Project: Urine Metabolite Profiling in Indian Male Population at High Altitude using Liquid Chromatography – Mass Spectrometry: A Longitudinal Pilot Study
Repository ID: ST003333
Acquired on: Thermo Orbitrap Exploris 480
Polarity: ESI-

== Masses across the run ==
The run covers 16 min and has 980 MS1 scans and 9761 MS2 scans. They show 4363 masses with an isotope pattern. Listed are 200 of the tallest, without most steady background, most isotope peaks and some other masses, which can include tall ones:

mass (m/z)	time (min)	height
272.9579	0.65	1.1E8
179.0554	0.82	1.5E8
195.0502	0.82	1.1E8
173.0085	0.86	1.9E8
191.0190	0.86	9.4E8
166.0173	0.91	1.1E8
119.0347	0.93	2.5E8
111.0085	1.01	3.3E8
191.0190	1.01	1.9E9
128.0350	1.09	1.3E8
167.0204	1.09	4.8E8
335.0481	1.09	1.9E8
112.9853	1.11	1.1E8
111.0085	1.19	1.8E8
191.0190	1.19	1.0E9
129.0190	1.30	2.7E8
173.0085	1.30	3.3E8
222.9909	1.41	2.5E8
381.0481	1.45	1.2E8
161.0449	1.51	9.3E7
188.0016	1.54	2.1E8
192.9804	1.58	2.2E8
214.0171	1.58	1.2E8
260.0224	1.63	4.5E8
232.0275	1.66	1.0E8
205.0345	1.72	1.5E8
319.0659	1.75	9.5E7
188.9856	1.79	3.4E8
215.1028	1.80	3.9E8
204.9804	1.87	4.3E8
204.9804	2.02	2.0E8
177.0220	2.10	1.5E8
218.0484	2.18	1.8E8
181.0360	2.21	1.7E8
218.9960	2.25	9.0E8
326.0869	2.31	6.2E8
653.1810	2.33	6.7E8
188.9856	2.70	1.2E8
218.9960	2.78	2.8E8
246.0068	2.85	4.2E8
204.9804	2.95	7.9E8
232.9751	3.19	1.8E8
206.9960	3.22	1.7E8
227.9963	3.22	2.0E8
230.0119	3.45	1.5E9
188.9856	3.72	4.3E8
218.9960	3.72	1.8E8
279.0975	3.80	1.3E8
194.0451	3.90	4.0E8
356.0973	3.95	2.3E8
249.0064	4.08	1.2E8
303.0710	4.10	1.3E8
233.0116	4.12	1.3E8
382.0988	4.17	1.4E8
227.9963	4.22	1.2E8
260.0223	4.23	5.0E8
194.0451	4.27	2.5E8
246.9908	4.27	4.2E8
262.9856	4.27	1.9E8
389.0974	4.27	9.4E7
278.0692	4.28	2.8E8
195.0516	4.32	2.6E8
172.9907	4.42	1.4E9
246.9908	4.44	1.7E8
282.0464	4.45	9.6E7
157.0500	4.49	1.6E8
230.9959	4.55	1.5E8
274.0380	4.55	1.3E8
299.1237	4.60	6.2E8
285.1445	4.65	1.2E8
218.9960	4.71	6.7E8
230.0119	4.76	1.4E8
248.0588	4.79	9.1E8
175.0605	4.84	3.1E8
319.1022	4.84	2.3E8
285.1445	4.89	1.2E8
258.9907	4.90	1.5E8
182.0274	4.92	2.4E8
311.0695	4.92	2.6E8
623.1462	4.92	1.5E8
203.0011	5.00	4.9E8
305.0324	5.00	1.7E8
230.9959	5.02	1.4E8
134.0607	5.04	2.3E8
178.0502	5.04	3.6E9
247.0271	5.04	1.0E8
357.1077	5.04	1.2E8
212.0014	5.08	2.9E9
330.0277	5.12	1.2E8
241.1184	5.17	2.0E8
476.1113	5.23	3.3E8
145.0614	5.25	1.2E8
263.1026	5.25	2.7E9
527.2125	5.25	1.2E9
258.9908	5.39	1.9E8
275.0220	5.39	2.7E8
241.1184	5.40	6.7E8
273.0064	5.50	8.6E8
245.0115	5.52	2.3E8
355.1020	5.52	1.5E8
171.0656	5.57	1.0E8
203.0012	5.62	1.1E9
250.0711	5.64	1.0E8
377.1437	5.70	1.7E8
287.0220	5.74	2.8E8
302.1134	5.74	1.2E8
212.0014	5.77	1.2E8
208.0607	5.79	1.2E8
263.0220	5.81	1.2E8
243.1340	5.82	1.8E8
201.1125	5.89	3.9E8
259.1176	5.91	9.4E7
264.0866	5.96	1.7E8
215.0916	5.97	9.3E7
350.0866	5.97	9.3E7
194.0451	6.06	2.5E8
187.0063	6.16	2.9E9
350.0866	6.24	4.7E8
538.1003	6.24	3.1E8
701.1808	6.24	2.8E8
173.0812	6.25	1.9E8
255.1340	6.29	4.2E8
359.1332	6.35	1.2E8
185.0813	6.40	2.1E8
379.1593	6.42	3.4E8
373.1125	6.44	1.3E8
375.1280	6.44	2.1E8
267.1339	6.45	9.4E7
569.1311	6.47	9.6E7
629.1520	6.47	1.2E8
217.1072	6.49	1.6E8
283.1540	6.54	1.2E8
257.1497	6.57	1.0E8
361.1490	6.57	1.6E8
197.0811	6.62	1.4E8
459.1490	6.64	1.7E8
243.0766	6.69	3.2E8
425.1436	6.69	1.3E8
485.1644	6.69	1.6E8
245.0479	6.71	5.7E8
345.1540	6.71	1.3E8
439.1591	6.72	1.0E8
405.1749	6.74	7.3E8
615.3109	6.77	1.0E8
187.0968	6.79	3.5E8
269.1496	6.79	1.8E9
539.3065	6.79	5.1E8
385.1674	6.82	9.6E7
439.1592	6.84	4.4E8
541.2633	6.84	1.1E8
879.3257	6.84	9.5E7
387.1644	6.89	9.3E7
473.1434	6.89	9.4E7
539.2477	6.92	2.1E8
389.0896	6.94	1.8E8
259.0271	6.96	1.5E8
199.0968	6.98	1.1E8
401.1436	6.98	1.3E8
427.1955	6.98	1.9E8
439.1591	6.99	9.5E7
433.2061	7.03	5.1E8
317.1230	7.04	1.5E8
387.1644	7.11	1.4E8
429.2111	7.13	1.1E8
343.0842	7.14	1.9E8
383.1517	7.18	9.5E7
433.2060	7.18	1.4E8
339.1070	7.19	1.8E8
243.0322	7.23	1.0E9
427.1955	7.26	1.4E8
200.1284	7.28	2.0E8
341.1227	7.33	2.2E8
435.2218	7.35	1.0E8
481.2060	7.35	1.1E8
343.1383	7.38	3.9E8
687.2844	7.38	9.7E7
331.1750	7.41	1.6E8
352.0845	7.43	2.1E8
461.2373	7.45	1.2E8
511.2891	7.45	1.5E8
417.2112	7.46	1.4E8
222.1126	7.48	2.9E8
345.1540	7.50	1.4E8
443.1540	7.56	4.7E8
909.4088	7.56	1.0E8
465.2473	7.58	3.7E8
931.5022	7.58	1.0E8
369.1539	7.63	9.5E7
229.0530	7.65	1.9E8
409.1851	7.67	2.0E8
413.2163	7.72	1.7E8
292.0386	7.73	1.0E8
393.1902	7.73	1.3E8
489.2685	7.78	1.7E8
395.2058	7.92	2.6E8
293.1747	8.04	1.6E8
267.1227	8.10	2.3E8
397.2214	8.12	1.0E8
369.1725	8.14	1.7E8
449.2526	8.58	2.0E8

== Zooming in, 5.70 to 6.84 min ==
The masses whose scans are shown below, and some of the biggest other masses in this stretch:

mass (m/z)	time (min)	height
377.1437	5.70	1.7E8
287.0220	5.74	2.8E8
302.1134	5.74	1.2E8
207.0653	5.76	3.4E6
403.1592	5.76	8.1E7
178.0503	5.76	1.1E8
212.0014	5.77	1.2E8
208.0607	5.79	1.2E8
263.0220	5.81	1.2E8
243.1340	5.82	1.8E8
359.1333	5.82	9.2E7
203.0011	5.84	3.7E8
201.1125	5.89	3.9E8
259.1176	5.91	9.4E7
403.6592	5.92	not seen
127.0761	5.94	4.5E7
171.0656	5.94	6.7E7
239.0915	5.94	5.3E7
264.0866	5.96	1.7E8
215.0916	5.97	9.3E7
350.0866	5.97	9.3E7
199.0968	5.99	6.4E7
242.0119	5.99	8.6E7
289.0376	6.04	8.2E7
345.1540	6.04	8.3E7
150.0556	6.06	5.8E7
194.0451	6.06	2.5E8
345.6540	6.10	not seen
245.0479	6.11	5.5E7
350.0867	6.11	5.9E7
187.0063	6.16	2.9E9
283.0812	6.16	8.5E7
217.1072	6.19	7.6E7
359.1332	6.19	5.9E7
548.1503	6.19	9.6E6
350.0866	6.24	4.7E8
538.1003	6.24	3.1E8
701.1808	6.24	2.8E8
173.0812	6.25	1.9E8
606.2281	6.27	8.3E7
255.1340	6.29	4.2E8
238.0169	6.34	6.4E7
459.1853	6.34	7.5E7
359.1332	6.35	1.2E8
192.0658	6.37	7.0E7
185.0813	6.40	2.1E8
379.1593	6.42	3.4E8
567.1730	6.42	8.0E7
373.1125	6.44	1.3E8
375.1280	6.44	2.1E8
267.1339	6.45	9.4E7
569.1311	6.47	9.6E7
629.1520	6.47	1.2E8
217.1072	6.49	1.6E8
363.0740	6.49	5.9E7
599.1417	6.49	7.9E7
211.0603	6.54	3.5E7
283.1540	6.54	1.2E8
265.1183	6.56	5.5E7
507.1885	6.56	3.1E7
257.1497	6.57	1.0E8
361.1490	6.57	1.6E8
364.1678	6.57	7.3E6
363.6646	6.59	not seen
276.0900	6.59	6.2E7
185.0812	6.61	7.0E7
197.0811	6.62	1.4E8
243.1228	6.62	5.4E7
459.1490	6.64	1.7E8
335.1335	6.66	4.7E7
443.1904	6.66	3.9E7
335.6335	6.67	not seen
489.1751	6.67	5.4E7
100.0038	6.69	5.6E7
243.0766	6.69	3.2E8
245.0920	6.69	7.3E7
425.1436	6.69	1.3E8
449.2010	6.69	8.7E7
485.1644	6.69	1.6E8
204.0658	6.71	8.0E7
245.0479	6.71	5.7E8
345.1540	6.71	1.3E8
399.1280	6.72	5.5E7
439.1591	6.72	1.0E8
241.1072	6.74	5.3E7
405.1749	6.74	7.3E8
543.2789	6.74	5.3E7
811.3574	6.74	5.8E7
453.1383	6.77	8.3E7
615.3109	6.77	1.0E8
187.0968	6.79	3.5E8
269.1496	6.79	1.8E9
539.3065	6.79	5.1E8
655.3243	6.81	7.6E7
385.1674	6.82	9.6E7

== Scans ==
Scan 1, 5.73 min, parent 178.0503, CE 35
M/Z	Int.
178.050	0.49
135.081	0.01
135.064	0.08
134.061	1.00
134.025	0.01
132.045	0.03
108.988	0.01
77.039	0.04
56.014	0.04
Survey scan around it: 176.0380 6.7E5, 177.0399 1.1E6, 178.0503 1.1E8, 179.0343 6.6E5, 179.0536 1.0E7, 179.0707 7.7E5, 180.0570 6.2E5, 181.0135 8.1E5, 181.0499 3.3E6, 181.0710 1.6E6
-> Ion formula C9H8NO3-; adduct and structure open. Possibly formed in the source.
Fragment ions: m/z 134.061 C8H8NO- loss of CO2 | m/z 178.050 precursor

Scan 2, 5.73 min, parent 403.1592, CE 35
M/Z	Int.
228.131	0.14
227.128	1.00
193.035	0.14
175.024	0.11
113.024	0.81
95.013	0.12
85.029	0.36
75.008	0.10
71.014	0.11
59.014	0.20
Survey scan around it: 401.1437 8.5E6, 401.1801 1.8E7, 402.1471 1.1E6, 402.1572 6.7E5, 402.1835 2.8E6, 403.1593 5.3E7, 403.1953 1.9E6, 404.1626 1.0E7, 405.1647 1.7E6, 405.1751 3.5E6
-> C18H27O10-; most likely C18H28O10 as [M-H]-. No structure assigned.
Fragment ions: m/z 59.014 C2H3O2- | m/z 71.014 C3H3O2- | m/z 75.008 C2H3O3- | m/z 85.029 C4H5O2- | m/z 95.013 C5H3O2- | m/z 113.024 C5H5O3- | m/z 175.024 C6H7O6- | m/z 193.035 C6H9O7- | m/z 227.128 C12H19O4- loss of C6H8O6

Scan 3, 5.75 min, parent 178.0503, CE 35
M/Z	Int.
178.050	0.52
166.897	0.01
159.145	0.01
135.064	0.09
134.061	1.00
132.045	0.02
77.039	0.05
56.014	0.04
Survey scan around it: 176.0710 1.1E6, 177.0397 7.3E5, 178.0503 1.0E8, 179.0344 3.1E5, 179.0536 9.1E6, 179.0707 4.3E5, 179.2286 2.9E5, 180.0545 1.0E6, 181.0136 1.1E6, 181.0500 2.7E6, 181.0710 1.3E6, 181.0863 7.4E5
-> Ion formula C9H8NO3-; adduct and structure open. Possibly formed in the source.
Fragment ions: m/z 77.039 C6H5- loss of C3H3NO3 | m/z 134.061 C8H8NO- loss of CO2 | m/z 178.050 precursor

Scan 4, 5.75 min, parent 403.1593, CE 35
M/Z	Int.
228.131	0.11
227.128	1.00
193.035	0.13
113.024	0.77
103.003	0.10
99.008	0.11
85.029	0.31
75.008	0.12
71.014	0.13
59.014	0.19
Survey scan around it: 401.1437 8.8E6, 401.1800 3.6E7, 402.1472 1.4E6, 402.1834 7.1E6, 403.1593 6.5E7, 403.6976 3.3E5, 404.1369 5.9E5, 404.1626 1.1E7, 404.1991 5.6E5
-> C18H27O10-; most likely C18H28O10 as [M-H]-. No structure assigned.
Fragment ions: m/z 59.014 C2H3O2- | m/z 71.014 C3H3O2- | m/z 75.008 C2H3O3- | m/z 85.029 C4H5O2- | m/z 99.008 C4H3O3- | m/z 103.003 C3H3O4- | m/z 113.024 C5H5O3- | m/z 193.035 C6H9O7- | m/z 227.128 C12H19O4- loss of C6H8O6

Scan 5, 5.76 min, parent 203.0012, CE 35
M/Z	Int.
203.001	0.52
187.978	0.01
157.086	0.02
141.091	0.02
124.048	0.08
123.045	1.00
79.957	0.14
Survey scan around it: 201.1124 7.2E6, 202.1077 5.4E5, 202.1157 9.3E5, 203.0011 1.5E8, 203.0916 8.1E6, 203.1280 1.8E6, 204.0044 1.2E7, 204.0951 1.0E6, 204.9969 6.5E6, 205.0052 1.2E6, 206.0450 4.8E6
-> C7H7O5S-; most likely C7H8O5S as [M-H]-. No structure assigned.
Fragment ions: m/z 123.045 C7H7O2- loss of SO3 | m/z 203.001 precursor

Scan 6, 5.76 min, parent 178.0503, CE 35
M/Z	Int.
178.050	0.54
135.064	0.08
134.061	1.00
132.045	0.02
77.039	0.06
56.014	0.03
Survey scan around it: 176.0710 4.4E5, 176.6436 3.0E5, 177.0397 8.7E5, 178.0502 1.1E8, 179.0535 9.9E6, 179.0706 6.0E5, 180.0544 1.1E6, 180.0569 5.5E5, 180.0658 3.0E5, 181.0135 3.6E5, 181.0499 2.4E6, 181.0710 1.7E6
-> Ion formula C9H8NO3-; adduct and structure open. Possibly formed in the source.
Fragment ions: m/z 77.039 C6H5- loss of C3H3NO3 | m/z 134.061 C8H8NO- loss of CO2 | m/z 178.050 precursor

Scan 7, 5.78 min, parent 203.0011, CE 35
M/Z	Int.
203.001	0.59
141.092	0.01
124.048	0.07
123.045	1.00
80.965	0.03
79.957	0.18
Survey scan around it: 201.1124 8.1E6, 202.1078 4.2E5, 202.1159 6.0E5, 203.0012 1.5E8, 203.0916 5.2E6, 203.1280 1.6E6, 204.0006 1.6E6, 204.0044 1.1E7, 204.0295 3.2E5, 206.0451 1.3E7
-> C7H7O5S-; most likely C7H8O5S as [M-H]-. No structure assigned. Class: Organic sulfuric acids and derivatives.
Chance of each structure for C7H8O5S [M-H]-: 2-Methoxyphenol sulfate, COc1ccccc1OS(=O)(=O)O, p=0.26 | 3-Methoxyphenol sulfate, COc1cccc(OS(=O)(=O)O)c1, p=0.07 | not listed, p=0.67
Fragment ions: m/z 123.045 C7H7O2- loss of SO3 | m/z 203.001 precursor

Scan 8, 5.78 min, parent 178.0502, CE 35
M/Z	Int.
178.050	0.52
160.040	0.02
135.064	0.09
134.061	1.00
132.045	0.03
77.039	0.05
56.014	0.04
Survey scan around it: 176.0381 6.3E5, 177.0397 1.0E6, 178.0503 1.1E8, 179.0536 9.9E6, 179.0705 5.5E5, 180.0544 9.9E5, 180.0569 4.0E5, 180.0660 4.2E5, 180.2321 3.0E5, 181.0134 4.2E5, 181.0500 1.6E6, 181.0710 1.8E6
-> Ion formula C9H8NO3-; adduct and structure open.
Fragment ions: m/z 56.014 C2H2NO- loss of C7H6O2 | m/z 77.039 C6H5- loss of C3H3NO3 | m/z 134.061 C8H8NO- loss of CO2 | m/z 178.050 precursor

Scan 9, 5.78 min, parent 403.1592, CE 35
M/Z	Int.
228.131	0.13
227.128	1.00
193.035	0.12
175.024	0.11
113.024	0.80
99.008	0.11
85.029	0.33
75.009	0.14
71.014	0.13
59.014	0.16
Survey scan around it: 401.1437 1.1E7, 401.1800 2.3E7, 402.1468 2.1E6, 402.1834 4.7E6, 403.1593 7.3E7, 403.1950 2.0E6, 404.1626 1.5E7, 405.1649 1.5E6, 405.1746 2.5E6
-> C18H27O10-; most likely C18H28O10 as [M-H]-. No structure assigned.
Fragment ions: m/z 59.014 C2H3O2- | m/z 71.014 C3H3O2- | m/z 75.009 C2H3O3- | m/z 85.029 C4H5O2- | m/z 99.008 C4H3O3- | m/z 113.024 C5H5O3- | m/z 175.024 C6H7O6- | m/z 193.035 C6H9O7- | m/z 227.128 C12H19O4- loss of C6H8O6

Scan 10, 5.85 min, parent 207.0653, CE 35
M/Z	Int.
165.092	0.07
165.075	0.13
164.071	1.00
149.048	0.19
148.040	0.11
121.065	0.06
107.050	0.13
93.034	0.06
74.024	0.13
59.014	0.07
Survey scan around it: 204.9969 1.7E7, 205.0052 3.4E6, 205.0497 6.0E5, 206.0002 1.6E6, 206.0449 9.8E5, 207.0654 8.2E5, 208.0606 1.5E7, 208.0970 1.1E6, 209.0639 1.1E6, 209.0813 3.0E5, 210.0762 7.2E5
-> Best ion formula, uncertain: C11H11O4-. Some main peaks are unassigned, so the spectrum may be mixed.

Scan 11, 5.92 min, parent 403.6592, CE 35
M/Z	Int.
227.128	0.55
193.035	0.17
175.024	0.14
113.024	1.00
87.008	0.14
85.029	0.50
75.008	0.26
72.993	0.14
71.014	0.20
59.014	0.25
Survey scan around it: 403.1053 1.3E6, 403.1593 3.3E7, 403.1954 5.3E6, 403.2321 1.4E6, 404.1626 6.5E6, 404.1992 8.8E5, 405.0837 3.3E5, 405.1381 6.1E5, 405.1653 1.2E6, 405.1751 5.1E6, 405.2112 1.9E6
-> Small ions: 113.024 C5H5O3-, 87.008 C3H3O3-, 85.029 C4H5O2-, 75.008 C2H3O3-, 72.993 C2HO3-, 71.014 C3H3O2-, 59.014 C2H3O2-. Possible markers: 113.024 (hexuronic acid or hexose fragment).

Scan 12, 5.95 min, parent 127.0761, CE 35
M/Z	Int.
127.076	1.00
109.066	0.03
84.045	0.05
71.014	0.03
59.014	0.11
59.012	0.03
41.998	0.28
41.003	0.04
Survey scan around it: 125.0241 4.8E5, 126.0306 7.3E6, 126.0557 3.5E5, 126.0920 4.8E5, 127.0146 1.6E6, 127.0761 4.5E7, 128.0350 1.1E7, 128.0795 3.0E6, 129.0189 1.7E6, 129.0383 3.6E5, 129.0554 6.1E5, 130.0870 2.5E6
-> Ion formula C7H11O2-; adduct and structure open.

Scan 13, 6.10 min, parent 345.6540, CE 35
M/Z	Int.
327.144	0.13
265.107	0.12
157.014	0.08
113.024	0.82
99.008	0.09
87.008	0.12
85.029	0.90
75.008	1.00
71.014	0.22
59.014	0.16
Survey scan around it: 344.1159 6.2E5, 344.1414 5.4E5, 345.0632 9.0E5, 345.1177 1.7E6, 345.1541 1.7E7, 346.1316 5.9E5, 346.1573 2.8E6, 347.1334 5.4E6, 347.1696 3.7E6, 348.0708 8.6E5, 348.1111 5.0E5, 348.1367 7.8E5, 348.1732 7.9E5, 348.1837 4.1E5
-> Small ions: 113.024 C5H5O3-, 99.008 C4H3O3-, 87.008 C3H3O3-, 85.029 C4H5O2-, 75.008 C2H3O3-, 71.014 C3H3O2-, 59.014 C2H3O2-. Possible markers: 113.024 (hexuronic acid or hexose fragment).

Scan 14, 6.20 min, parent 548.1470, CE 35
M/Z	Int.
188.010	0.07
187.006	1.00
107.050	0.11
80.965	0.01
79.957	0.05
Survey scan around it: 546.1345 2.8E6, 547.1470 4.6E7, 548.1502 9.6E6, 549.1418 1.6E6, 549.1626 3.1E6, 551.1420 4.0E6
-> Small ions: 107.050 C7H7O-. Tentative formulas, best first: C28H26N3O7S- 0.29.

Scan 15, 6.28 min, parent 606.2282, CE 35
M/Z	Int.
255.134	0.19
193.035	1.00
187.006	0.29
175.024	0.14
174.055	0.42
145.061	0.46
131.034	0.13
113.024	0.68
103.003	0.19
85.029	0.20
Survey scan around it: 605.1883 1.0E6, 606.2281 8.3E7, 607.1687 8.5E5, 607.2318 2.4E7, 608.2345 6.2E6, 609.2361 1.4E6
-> Best ion formula, uncertain: C28H36N3O12-.
Fragment ions: m/z 85.029 C4H5O2- | m/z 103.003 C3H3O4- | m/z 113.024 C5H5O3- | m/z 131.034 C5H7O4- | m/z 145.061 C5H9N2O3- | m/z 174.055 C10H8NO2- | m/z 175.024 C6H7O6- | m/z 193.035 C6H9O7- | m/z 255.134 C12H19N2O4-

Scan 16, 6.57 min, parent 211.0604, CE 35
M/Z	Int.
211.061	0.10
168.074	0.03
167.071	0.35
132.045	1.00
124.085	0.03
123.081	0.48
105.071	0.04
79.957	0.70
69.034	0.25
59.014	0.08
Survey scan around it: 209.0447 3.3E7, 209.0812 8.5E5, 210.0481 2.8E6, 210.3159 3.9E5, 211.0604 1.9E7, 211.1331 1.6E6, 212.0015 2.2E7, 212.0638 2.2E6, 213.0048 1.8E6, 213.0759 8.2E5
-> Ion formula C10H11O5-; adduct and structure open. Some main peaks are unassigned, so the spectrum may be mixed.

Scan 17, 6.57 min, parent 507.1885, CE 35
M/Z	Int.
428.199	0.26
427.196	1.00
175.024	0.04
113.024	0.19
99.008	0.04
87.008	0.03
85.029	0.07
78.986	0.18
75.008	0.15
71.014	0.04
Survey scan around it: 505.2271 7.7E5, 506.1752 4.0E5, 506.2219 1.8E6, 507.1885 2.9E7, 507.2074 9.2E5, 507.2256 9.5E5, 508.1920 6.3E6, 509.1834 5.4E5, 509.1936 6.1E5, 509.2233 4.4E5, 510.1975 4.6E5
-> Small ions: 113.024 C5H5O3-, 85.029 C4H5O2-, 75.008 C2H3O3-. Possible markers: 113.024 (hexuronic acid or hexose fragment).

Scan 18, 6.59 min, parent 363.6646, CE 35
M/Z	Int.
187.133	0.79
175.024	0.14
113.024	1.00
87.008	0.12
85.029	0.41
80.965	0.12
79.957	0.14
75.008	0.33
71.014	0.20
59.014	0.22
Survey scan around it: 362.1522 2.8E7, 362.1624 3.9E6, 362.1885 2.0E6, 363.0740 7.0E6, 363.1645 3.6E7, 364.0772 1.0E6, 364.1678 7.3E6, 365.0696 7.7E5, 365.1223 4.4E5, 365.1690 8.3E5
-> Small ions: 113.024 C5H5O3-, 87.008 C3H3O3-, 85.029 C4H5O2-, 75.008 C2H3O3-, 71.014 C3H3O2-, 59.014 C2H3O2-. Possible markers: 113.024 (hexuronic acid or hexose fragment).

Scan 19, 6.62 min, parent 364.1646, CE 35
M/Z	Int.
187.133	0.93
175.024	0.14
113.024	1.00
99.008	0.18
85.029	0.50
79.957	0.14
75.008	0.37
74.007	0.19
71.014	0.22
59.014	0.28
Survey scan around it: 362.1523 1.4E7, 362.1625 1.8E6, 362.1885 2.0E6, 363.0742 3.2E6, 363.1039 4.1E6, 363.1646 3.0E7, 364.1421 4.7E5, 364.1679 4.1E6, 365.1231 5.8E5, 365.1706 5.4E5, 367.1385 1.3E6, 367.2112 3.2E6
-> Tentative formulas, best first: C12H32NO7P2- 0.67. If C12H32NO7P2-: fragments: 187.133 C10H19O3-, 113.024 C5H5O3-, 99.008 C4H3O3-, 85.029 C4H5O2-, 75.008 C2H3O3-, 71.014 C3H3O2-, 59.014 C2H3O2-.

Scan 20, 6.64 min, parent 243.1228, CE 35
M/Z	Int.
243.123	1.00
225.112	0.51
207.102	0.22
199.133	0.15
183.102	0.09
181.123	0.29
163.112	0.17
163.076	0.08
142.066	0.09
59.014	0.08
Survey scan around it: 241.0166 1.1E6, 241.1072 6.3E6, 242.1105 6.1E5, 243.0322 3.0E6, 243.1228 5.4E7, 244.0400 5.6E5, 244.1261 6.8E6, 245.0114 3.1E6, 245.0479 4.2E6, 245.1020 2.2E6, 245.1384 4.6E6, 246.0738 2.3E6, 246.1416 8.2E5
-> Ion formula C12H19O5-; adduct and structure open.
Fragment ions: m/z 59.014 C2H3O2- loss of C10H16O3 | m/z 163.076 C10H11O2- | m/z 163.112 C11H15O- loss of CH4O4 | m/z 181.123 C11H17O2- loss of CH2O3 | m/z 183.102 C10H15O3- loss of C2H4O2 | m/z 199.133 C11H19O3- loss of CO2 | m/z 207.102 C12H15O3- loss of 2 H2O | m/z 225.112 C12H17O4- loss of H2O | m/z 243.123 precursor

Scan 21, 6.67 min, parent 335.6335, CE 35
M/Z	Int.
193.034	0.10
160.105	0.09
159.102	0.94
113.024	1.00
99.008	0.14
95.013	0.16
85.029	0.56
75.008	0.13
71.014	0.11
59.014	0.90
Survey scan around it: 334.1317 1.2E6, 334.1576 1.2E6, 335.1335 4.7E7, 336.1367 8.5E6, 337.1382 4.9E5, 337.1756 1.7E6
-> Small ions: 113.024 C5H5O3-, 99.008 C4H3O3-, 95.013 C5H3O2-, 85.029 C4H5O2-, 75.008 C2H3O3-, 71.014 C3H3O2-, 59.014 C2H3O2-. Possible markers: 113.024 (hexuronic acid or hexose fragment).

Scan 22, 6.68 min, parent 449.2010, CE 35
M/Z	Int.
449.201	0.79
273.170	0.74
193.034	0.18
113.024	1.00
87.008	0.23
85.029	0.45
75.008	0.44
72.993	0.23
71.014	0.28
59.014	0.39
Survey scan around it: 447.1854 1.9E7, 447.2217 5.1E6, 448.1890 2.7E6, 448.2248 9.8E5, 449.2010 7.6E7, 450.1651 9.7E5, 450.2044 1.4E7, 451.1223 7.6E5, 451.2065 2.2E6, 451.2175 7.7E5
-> C20H33O11-; most likely C20H34O11 as [M-H]-. No structure assigned.
Fragment ions: m/z 59.014 C2H3O2- | m/z 71.014 C3H3O2- | m/z 72.993 C2HO3- | m/z 75.008 C2H3O3- | m/z 85.029 C4H5O2- | m/z 87.008 C3H3O3- | m/z 113.024 C5H5O3- | m/z 193.034 C6H9O7- | m/z 273.170 C14H25O5- loss of C6H8O6 | m/z 449.201 precursor

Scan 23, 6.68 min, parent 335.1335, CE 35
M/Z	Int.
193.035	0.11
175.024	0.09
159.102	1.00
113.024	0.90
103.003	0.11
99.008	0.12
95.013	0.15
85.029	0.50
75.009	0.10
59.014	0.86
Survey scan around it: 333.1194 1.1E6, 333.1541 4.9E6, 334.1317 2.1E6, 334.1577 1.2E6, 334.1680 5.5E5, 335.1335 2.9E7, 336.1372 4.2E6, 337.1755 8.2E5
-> C14H23O9-; most likely C14H24O9 as [M-H]-. No structure assigned.
Fragment ions: m/z 59.014 C2H3O2- | m/z 75.009 C2H3O3- | m/z 85.029 C4H5O2- | m/z 95.013 C5H3O2- | m/z 99.008 C4H3O3- | m/z 103.003 C3H3O4- | m/z 113.024 C5H5O3- | m/z 159.102 C8H15O3- loss of C6H8O6 | m/z 175.024 C6H7O6- loss of C8H16O3 | m/z 193.035 C6H9O7- loss of C8H14O2

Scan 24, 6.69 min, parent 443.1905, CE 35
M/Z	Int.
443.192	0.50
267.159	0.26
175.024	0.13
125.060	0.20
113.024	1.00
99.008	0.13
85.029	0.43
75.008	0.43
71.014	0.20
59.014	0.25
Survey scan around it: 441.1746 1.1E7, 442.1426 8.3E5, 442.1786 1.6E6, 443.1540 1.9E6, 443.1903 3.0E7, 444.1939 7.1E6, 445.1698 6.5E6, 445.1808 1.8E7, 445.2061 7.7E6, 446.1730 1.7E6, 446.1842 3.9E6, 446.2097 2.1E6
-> C21H31O10-; most likely C21H32O10 as [M-H]-. No structure assigned.
Fragment ions: m/z 59.014 C2H3O2- | m/z 71.014 C3H3O2- | m/z 75.008 C2H3O3- | m/z 85.029 C4H5O2- | m/z 99.008 C4H3O3- | m/z 113.024 C5H5O3- | m/z 125.060 C7H9O2- | m/z 175.024 C6H7O6- | m/z 267.159 C15H23O4- loss of C6H8O6 | m/z 443.192 precursor

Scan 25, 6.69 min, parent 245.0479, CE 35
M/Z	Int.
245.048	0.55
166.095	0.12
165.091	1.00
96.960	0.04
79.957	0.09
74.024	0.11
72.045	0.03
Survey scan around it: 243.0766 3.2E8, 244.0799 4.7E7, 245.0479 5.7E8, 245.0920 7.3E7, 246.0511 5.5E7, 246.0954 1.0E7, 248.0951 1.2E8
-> C10H13O5S-; most likely C10H14O5S as [M-H]-. No structure assigned. Class: Organic sulfuric acids and derivatives.
Fragment ions: m/z 165.091 C10H13O2- loss of SO3 | m/z 245.048 precursor

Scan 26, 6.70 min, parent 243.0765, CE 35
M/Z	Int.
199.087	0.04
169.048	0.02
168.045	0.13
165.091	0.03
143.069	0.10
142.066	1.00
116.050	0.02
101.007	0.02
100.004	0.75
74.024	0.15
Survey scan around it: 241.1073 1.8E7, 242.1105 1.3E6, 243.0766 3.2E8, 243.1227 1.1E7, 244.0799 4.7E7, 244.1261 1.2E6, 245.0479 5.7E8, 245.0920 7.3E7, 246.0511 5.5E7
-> Ion formula C13H11N2O3-; adduct and structure open.
Fragment ions: m/z 74.024 C2H4NO2- loss of C11H7NO | m/z 100.004 C3H2NO3- loss of C10H9N | m/z 142.066 C10H8N- loss of C3H3NO3 | m/z 168.045 C11H6NO- loss of C2H5NO2 | m/z 199.087 C12H11N2O- loss of CO2

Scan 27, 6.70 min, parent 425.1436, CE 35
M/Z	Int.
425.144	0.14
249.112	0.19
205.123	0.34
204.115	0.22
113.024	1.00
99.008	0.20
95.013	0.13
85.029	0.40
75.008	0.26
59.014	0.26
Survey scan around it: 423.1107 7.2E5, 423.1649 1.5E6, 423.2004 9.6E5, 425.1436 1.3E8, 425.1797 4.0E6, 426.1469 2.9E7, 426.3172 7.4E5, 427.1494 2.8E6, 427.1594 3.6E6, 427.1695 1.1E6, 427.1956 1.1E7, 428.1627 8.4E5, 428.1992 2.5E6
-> Level 3: related to the [M-H]- ion of alpha-CEHC glucuronide, Cc1c(C)c2c(c(C)c1OC1OC(C(=O)O)C(O)C(O)C1O)CCC(C)(CCC(=O)O)O2, with -C2H4 (-28.0313 Da). So [M-H]- of C20H26O10. Treat the relationship as a lead only.
Fragment ions: m/z 59.014 C2H3O2- | m/z 75.008 C2H3O3- | m/z 85.029 C4H5O2- | m/z 95.013 C5H3O2- | m/z 99.008 C4H3O3- | m/z 113.024 C5H5O3- | m/z 204.115 C13H16O2-• | m/z 205.123 C13H17O2- | m/z 249.112 C14H17O4- loss of C6H8O6 | m/z 425.144 precursor

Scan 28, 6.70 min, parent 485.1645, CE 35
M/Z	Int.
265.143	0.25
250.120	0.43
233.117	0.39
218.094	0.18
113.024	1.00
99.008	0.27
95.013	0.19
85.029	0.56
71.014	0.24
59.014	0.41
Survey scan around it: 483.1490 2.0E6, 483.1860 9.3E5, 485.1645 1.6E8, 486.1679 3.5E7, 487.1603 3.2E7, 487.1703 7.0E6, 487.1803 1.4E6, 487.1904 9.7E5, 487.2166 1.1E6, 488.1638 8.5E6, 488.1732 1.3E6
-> Ion formula C22H29O12-; adduct and structure open.
Fragment ions: m/z 59.014 C2H3O2- | m/z 71.014 C3H3O2- | m/z 85.029 C4H5O2- | m/z 95.013 C5H3O2- | m/z 99.008 C4H3O3- | m/z 113.024 C5H5O3- | m/z 218.094 C13H14O3-• | m/z 233.117 C14H17O3- | m/z 250.120 C14H18O4-• | m/z 265.143 C15H21O4-

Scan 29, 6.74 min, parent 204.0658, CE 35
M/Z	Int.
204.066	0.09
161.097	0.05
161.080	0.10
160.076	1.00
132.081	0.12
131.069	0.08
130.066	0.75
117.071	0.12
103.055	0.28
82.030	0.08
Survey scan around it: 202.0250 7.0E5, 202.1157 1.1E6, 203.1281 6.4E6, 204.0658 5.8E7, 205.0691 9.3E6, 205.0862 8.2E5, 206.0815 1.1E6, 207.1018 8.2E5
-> C11H10NO3-; most likely C11H11NO3 as [M-H]-. No structure assigned.
Chance of each structure for C11H11NO3 [M-H]-: N-Cinnamoylglycine, O=C(O)CNC(=O)C=Cc1ccccc1, p=0.48 | not listed, p=0.52
Fragment ions: m/z 82.030 C4H4NO- loss of C7H6O2 | m/z 103.055 C8H7- loss of C3H3NO3 | m/z 117.071 C9H9- loss of C2HNO3 | m/z 130.066 C9H8N- loss of C2H2O3 | m/z 132.081 C9H10N- loss of C2O3 | m/z 160.076 C10H10NO- loss of CO2 | m/z 204.066 precursor

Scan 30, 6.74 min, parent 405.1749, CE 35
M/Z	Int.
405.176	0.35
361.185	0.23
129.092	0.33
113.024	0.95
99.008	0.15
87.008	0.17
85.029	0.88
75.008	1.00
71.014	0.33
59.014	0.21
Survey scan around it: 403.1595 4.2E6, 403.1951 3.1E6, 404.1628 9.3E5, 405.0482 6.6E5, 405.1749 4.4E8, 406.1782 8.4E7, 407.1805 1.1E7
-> Ion formula C18H29O10-; adduct and structure open.
Fragment ions: m/z 59.014 C2H3O2- | m/z 71.014 C3H3O2- | m/z 75.008 C2H3O3- | m/z 85.029 C4H5O2- | m/z 87.008 C3H3O3- | m/z 99.008 C4H3O3- | m/z 113.024 C5H5O3- | m/z 129.092 C7H13O2- | m/z 361.185 C17H29O8- loss of CO2 | m/z 405.176 precursor

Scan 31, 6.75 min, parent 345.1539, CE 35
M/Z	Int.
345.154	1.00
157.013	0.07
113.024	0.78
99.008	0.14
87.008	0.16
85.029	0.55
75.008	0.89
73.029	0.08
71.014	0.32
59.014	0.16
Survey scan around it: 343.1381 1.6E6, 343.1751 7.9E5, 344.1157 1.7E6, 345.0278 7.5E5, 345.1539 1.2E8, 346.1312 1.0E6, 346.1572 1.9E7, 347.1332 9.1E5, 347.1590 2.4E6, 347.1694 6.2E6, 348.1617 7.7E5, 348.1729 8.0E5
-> Ion formula C16H25O8-; adduct and structure open.
Fragment ions: m/z 59.014 C2H3O2- | m/z 71.014 C3H3O2- | m/z 73.029 C3H5O2- | m/z 75.008 C2H3O3- | m/z 85.029 C4H5O2- | m/z 87.008 C3H3O3- | m/z 99.008 C4H3O3- | m/z 113.024 C5H5O3- | m/z 157.013 C6H5O5- loss of C10H20O3 | m/z 345.154 precursor

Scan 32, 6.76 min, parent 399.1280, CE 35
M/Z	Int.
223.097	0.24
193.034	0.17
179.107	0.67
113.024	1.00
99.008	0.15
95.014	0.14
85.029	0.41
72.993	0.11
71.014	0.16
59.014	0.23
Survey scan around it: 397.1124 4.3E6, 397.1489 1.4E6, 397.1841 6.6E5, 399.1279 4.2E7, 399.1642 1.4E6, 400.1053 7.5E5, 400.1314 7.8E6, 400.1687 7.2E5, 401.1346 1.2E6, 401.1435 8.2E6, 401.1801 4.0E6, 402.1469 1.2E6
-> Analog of alpha-CEHC glucuronide (Cc1c(C)c2c(c(C)c1OC1OC(C(=O)O)C(O)C(O)C1O)CCC(C)(CCC(=O)O)O2); mass difference -54.0470, -C4H6. That gives C18H24O10 ([M-H]-). The link is tentative.
Fragment ions: m/z 59.014 C2H3O2- | m/z 71.014 C3H3O2- | m/z 72.993 C2HO3- | m/z 85.029 C4H5O2- | m/z 95.014 C5H3O2- | m/z 99.008 C4H3O3- | m/z 113.024 C5H5O3- | m/z 179.107 C11H15O2- | m/z 223.097 C12H15O4- loss of C6H8O6

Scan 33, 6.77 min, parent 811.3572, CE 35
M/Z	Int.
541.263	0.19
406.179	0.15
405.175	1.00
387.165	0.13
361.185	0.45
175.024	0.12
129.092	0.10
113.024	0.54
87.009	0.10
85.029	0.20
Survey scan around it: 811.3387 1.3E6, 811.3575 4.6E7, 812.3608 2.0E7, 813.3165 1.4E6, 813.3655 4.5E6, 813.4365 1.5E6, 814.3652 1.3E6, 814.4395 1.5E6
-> Ion formula C36H59O20-; adduct and structure open.
Fragment ions: m/z 85.029 C4H5O2- | m/z 87.009 C3H3O3- | m/z 113.024 C5H5O3- | m/z 129.092 C7H13O2- | m/z 175.024 C6H7O6- | m/z 361.185 C17H29O8- | m/z 387.165 C18H27O9- | m/z 405.175 C18H29O10- | m/z 541.263 C27H41O11-

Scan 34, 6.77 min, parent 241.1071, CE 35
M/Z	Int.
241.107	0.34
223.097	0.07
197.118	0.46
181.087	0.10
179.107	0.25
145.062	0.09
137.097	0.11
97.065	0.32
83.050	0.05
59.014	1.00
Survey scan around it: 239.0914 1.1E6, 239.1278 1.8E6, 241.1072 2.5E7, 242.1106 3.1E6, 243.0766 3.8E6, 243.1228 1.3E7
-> Ion formula C12H17O5-; adduct and structure open.
Fragment ions: m/z 59.014 C2H3O2- loss of C10H14O3 | m/z 83.050 C5H7O- loss of C7H10O4 | m/z 97.065 C6H9O- loss of C6H8O4 | m/z 137.097 C9H13O- loss of C3H4O4 | m/z 179.107 C11H15O2- loss of CH2O3 | m/z 181.087 C10H13O3- loss of C2H4O2 | m/z 197.118 C11H17O3- loss of CO2 | m/z 223.097 C12H15O4- loss of H2O | m/z 241.107 precursor

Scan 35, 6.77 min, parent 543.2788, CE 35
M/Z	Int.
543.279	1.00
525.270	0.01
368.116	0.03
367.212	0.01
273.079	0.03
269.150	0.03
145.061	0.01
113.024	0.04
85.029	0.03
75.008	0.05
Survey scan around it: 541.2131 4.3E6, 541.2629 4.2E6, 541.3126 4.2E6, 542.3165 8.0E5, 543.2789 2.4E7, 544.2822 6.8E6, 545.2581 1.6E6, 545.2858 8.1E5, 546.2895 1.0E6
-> C27H43O11-; most likely C27H44O11 as [M-H]-. No structure assigned.
Fragment ions: m/z 75.008 C2H3O3- | m/z 85.029 C4H5O2- | m/z 113.024 C5H5O3- | m/z 367.212 C20H31O6- loss of C7H12O5 | m/z 525.270 C27H41O10- loss of H2O | m/z 543.279 precursor

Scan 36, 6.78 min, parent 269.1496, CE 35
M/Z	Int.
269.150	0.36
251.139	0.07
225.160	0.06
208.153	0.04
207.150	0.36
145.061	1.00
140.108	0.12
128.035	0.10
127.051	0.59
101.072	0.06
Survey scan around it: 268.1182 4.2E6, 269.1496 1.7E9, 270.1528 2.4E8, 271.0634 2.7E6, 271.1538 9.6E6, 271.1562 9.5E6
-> Ion formula C13H21N2O4-; adduct and structure open.
Fragment ions: m/z 101.072 C4H9N2O- loss of C9H12O3 | m/z 127.051 C5H7N2O2- loss of C8H14O2 | m/z 128.035 C5H6NO3- loss of C8H15NO | m/z 140.108 C8H14NO- loss of C5H7NO3 | m/z 145.061 C5H9N2O3- loss of C8H12O | m/z 207.150 C12H19N2O- loss of CH2O3 | m/z 225.160 C12H21N2O2- loss of CO2 | m/z 251.139 C13H19N2O3- loss of H2O | m/z 269.150 precursor

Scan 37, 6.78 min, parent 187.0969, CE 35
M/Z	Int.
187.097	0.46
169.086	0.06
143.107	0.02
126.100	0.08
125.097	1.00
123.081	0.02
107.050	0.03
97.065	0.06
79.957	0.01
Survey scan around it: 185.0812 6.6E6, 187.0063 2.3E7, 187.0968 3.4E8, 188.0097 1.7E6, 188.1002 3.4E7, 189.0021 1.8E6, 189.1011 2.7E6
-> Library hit: Azelaic acid; C9H16O4; [M-H]-; O=C(O)CCCCCCCC(=O)O.
Fragment ions: m/z 97.065 C6H9O- loss of C3H6O3 | m/z 123.081 C8H11O- loss of CH2O2 + H2O | m/z 125.097 C8H13O- loss of CH2O3 | m/z 143.107 C8H15O2- loss of CO2 | m/z 169.086 C9H13O3- loss of H2O | m/z 187.097 precursor

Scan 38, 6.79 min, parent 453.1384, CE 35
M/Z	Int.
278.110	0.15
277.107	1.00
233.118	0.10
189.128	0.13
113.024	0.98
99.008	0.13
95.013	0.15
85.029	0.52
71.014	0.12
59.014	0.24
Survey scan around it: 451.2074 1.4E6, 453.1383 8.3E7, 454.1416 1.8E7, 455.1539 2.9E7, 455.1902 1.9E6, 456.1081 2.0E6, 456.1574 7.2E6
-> C21H25O11-; most likely C21H26O11 as [M-H]-. No structure assigned.
Fragment ions: m/z 59.014 C2H3O2- | m/z 71.014 C3H3O2- | m/z 85.029 C4H5O2- | m/z 95.013 C5H3O2- | m/z 99.008 C4H3O3- | m/z 113.024 C5H5O3- | m/z 189.128 C13H17O- | m/z 233.118 C14H17O3- | m/z 277.107 C15H17O5- loss of C6H8O6

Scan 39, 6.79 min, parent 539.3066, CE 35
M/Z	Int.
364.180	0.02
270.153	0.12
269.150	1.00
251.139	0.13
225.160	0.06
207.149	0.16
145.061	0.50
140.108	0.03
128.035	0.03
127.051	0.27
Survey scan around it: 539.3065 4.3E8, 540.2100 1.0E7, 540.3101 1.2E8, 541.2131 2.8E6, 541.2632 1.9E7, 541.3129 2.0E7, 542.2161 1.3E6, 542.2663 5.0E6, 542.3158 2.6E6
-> Ion formula C26H43N4O8-; adduct and structure open. Class: Carboxylic acids and derivatives.
Fragment ions: m/z 127.051 C5H7N2O2- | m/z 145.061 C5H9N2O3- | m/z 207.149 C12H19N2O- | m/z 225.160 C12H21N2O2- | m/z 251.139 C13H19N2O3- | m/z 269.150 C13H21N2O4-

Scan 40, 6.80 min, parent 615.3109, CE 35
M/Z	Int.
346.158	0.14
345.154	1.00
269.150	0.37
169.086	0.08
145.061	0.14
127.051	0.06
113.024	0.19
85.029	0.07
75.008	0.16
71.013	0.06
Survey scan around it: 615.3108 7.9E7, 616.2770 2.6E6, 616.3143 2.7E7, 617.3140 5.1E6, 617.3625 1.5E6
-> Ion formula C29H47N2O12-; adduct and structure open. Class: Carboxylic acids and derivatives.
Fragment ions: m/z 71.013 C3H3O2- | m/z 75.008 C2H3O3- | m/z 85.029 C4H5O2- | m/z 113.024 C5H5O3- | m/z 127.051 C5H7N2O2- | m/z 145.061 C5H9N2O3- | m/z 169.086 C9H13O3- | m/z 269.150 C13H21N2O4- | m/z 345.154 C16H25O8-

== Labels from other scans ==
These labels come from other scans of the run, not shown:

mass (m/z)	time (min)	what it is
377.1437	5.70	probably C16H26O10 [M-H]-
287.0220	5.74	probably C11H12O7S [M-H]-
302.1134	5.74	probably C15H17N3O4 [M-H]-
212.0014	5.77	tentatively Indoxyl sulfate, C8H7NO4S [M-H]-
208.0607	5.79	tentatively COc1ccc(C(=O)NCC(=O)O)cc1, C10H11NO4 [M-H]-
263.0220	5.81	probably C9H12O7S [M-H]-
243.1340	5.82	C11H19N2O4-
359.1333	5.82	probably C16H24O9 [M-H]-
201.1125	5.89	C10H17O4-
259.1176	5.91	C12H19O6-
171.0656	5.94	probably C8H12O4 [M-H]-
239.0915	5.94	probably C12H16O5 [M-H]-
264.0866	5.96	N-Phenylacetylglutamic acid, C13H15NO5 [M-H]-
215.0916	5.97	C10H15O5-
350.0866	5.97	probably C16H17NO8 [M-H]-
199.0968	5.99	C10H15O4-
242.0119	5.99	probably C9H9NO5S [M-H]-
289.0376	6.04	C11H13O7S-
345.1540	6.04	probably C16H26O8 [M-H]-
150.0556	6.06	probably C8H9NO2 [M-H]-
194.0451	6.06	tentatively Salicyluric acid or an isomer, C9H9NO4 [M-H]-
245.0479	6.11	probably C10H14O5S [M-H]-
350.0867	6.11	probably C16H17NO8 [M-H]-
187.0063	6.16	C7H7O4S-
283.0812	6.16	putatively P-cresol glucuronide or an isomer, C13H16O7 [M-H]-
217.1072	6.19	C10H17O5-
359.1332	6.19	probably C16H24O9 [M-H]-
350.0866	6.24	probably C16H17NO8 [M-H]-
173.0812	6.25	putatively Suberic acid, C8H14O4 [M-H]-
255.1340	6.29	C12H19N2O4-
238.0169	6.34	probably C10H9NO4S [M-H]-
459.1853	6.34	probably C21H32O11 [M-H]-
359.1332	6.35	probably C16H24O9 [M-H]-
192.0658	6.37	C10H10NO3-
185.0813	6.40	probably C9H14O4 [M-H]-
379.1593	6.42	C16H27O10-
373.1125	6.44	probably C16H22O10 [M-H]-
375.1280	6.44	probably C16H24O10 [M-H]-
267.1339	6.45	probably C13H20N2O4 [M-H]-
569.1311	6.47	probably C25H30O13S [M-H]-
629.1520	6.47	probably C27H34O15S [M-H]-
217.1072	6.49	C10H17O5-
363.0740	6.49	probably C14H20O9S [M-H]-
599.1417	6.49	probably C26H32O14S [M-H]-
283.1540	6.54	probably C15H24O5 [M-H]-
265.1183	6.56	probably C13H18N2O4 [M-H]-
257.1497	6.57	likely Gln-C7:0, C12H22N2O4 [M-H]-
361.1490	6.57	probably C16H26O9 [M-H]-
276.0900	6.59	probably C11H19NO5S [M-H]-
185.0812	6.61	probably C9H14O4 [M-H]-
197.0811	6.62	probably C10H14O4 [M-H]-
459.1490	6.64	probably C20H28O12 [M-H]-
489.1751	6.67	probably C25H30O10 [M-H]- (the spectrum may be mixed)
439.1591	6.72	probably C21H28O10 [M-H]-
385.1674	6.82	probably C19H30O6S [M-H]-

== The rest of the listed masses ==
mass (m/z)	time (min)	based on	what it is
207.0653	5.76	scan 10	tentatively C11H11O4- (the spectrum may be mixed)
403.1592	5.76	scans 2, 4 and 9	probably C18H28O10 [M-H]-
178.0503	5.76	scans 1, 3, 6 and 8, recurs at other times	C9H8NO3- (perhaps background, or a peak's tail)
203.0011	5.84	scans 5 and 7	probably C7H8O5S [M-H]-
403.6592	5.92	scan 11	unknown
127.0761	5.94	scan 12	probably C7H11O2-
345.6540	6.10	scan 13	unknown
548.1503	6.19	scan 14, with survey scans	probably an isotope peak of 547.1470
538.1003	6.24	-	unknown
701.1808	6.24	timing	probably [2M-H]- of the molecule that gives 350.0866 (C16H17NO8)
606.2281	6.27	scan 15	tentatively C28H36N3O12-
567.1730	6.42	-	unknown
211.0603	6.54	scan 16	probably C10H11O5- (the spectrum may be mixed)
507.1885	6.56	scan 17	unknown
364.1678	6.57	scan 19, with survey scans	probably an isotope peak of 363.1646
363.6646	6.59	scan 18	unknown
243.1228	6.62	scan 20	C12H19O5-
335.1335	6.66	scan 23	probably C14H24O9 [M-H]-
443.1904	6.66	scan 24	probably C21H32O10 [M-H]-
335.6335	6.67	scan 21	unknown
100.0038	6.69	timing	probably an in-source fragment of the molecule that gives 243.0766 (C13H11N2O3-)
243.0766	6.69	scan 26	C13H11N2O3-
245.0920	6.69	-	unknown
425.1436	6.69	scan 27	probably C20H26O10 [M-H]-
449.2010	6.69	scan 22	probably C20H34O11 [M-H]-
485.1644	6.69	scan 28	C22H29O12-
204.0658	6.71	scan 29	probably C11H11NO3 [M-H]-
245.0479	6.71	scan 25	probably C10H14O5S [M-H]-
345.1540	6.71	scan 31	C16H25O8-
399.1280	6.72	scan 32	probably C18H24O10 [M-H]-
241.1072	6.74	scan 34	C12H17O5-
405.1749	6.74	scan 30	C18H29O10-
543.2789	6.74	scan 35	probably C27H44O11 [M-H]-
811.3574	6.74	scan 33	C36H59O20-
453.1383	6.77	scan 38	probably C21H26O11 [M-H]-
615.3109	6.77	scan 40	C29H47N2O12-
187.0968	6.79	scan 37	putatively Azelaic acid, C9H16O4 [M-H]-
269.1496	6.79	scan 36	C13H21N2O4-
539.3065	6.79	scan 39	C26H43N4O8-
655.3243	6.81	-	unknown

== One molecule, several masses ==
- At 6.24 min, 2 masses probably come from one molecule, C16H17NO8: 350.0866 [M-H]- and 701.1808 [2M-H]-.